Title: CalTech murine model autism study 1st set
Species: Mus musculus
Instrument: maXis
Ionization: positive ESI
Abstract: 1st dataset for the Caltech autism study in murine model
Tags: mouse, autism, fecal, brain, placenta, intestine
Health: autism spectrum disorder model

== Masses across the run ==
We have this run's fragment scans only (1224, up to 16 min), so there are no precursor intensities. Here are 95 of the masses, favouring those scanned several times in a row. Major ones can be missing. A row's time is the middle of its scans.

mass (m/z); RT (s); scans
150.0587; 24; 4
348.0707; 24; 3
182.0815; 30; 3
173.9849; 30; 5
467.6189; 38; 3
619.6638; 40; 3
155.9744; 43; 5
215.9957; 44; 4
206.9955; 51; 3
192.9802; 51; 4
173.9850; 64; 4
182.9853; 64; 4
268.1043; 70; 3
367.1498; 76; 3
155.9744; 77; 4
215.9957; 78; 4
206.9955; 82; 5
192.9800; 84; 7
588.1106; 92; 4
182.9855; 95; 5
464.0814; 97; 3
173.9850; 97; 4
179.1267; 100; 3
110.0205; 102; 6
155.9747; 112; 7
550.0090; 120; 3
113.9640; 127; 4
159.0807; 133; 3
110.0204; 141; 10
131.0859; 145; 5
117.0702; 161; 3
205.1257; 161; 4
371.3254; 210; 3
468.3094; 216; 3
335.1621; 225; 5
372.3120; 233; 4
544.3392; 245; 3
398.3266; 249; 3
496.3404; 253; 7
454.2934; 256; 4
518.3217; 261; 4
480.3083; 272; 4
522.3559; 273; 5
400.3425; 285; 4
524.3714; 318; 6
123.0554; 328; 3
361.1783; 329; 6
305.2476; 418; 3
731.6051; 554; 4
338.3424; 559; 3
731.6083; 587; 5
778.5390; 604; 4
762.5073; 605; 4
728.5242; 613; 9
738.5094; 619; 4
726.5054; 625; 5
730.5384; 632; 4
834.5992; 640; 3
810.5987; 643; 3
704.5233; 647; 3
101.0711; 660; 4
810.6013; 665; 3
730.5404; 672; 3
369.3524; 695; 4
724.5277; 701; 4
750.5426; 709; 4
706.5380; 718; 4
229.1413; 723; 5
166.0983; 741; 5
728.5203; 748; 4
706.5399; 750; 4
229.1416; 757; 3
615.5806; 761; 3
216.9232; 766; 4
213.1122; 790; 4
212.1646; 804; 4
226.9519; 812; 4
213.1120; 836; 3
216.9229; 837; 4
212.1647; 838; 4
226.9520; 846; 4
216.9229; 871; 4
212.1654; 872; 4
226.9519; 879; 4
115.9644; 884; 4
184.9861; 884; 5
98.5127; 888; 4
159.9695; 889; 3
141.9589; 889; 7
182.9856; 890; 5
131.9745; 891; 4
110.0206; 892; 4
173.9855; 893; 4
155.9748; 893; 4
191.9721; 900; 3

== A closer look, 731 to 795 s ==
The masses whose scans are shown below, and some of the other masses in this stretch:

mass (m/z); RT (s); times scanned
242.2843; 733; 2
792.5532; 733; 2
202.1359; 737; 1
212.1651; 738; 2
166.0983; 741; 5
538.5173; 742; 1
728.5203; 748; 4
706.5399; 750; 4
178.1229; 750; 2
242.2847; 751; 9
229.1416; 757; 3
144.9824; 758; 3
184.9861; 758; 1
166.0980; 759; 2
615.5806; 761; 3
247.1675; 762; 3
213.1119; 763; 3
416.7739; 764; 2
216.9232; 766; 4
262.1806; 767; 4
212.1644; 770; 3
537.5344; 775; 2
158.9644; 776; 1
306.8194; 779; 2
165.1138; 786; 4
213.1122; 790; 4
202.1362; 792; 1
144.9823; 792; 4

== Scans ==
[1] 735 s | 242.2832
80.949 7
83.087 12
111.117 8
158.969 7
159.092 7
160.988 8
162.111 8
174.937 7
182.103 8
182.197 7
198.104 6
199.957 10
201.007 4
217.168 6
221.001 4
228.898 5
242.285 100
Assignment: Best ion formula, uncertain: C16H36N+.

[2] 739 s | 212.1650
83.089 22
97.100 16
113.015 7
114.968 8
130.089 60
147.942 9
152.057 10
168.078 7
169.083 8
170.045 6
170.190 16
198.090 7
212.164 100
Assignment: The ion is C12H22NO2+. A better scan would help confirm this.

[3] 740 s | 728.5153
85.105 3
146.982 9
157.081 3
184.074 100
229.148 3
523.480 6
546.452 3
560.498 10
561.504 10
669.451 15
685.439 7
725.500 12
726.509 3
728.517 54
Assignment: Tentatively the lipid PC 32:3 (C40H74NO8P, [M+H]+). A better scan would help confirm this. Estimated probability 0.70.
Annotated peaks: 728.517 C40H75NO8P+ (precursor) | 669.451 C37H66O8P+ (loss of C3H9N)

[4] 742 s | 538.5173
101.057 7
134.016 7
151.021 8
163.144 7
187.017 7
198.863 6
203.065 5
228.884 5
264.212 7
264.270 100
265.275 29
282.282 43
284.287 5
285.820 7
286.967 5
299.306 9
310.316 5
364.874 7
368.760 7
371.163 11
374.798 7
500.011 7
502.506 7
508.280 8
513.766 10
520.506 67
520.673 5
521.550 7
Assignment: The ion is C34H68NO3+.

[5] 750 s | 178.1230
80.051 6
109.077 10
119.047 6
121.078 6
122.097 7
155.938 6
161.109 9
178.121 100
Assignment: The ion is C11H16NO+. A better scan would help confirm this.

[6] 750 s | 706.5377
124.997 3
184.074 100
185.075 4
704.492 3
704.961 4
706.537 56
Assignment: phosphatidylcholine; PC 30:0; C38H76NO8P; [M+H]+. Only the total of carbons and double bonds is known.

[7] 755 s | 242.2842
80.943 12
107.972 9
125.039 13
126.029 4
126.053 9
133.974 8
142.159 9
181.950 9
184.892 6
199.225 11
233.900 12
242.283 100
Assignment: The ion is C16H36N+.

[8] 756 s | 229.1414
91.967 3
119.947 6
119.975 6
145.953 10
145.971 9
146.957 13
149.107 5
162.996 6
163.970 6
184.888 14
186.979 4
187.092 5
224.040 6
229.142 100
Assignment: Best ion formula, uncertain: C12H21O4+. A better scan would help confirm this.

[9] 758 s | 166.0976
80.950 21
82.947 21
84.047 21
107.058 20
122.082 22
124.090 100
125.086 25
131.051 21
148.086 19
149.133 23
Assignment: Best ion formula, uncertain: C8H12N3O+. A better scan would help confirm this.

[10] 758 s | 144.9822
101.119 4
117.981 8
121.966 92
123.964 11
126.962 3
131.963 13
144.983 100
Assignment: Reads as inorganic or metal-containing ion. Estimated probability 0.80.

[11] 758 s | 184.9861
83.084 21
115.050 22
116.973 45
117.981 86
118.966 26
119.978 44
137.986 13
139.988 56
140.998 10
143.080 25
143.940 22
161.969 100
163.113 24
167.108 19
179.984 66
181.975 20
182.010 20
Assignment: Reads as inorganic or metal-containing ion. A better scan would help confirm this. Estimated probability 0.74.

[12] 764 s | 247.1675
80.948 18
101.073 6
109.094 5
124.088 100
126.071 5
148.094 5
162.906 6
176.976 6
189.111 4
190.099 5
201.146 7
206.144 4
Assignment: Best ion formula, uncertain: C12H19N6+. Estimated probability 0.88.
Annotated peaks: 124.088 C6H10N3+

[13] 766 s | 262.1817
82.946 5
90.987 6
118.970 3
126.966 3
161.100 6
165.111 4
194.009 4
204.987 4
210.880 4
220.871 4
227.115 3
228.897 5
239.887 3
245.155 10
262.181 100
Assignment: Best ion formula, uncertain: C16H24NO2+. A better scan would help confirm this.

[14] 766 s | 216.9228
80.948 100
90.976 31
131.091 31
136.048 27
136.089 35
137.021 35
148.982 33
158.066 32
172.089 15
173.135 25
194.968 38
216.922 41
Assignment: Probably not a sample metabolite as such: salt cluster ion, C2O2ClF3Na3+. A better scan would help confirm this. Estimated probability 0.95.

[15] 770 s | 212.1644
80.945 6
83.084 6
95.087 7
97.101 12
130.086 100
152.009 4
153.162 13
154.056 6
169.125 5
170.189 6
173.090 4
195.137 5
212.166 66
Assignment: Tentative formulas, best first: C12H22NO2+ 0.57. Assuming C12H22NO2+: assigned ions: 195.137 C12H19O2+, 130.086 C6H12NO2+, 97.101 C7H13+.

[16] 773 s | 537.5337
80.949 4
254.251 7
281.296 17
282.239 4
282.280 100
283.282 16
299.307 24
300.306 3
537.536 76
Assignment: Ion C34H69N2O2+, likely [M+H]+ of C34H68N2O2; structure open. A better scan would help confirm this. Estimated probability 0.74.
Structure candidates for C34H68N2O2 [M+H]+, most likely first: 0.27 N-[2-(hexadecanoylamino)ethyl]hexadecanamide, CCCCCCCCCCCCCCCC(=O)NCCNC(=O)CCCCCCCCCCCCCCC | 0.03 2-hexyl-N-[2-(2-hexyldecanoylamino)ethyl]decanamide, CCCCCCCCC(CCCCCC)C(=O)NCCNC(=O)C(CCCCCC)CCCCCCCC | 0.70 other
Annotated peaks: 537.536 C34H69N2O2+ (precursor) | 282.280 C18H36NO+ | 281.296 C18H37N2+

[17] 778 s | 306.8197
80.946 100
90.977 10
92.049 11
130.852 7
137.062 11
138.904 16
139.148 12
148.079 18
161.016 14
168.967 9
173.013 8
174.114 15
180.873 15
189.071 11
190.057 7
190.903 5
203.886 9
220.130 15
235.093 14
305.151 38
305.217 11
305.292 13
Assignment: Reads as inorganic or metal-containing ion. A better scan would help confirm this. Estimated probability 0.74.

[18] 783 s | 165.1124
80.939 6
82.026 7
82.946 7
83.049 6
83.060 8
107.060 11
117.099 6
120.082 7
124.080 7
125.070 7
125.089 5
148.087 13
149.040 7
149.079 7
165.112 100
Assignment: Best ion formula, uncertain: C8H13N4+. A better scan would help confirm this.

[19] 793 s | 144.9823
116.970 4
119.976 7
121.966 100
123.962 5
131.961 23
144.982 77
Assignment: Reads as inorganic or metal-containing ion. Estimated probability 0.80.

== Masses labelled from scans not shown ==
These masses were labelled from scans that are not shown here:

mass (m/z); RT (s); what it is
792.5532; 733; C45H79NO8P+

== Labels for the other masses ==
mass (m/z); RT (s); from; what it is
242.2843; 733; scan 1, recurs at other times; tentatively C16H36N+ (perhaps background, or a peak's tail)
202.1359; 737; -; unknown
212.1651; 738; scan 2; probably C12H22NO2+
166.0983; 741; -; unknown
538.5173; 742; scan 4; probably C34H68NO3+
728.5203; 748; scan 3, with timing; tentatively PC 32:3, C40H74NO8P [M+H]+, though it may just be [M+Na]+ of the molecule that gives 706.5399 (PC 30:0)
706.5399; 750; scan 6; PC 30:0, C38H76NO8P [M+H]+
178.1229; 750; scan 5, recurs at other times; probably C11H16NO+ (perhaps background, or a peak's tail)
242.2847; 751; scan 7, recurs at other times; probably C16H36N+ (perhaps background, or a peak's tail)
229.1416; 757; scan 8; tentatively C12H21O4+
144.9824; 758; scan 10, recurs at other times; probably an inorganic or metal-containing ion (perhaps background, or a peak's tail)
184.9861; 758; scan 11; probably an inorganic or metal-containing ion
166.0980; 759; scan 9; tentatively C8H12N3O+
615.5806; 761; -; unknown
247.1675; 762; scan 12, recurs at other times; tentatively C12H19N6+ (perhaps background, or a peak's tail)
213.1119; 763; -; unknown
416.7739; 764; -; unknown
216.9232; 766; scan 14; probably a salt cluster ion
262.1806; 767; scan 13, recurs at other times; tentatively C16H24NO2+ (perhaps background, or a peak's tail)
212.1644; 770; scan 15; unknown
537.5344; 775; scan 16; probably C34H68N2O2 [M+H]+
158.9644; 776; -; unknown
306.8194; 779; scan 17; probably an inorganic or metal-containing ion
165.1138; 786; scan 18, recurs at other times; tentatively C8H13N4+ (perhaps background, or a peak's tail)
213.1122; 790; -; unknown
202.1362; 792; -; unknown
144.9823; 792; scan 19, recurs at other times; probably an inorganic or metal-containing ion (perhaps background, or a peak's tail)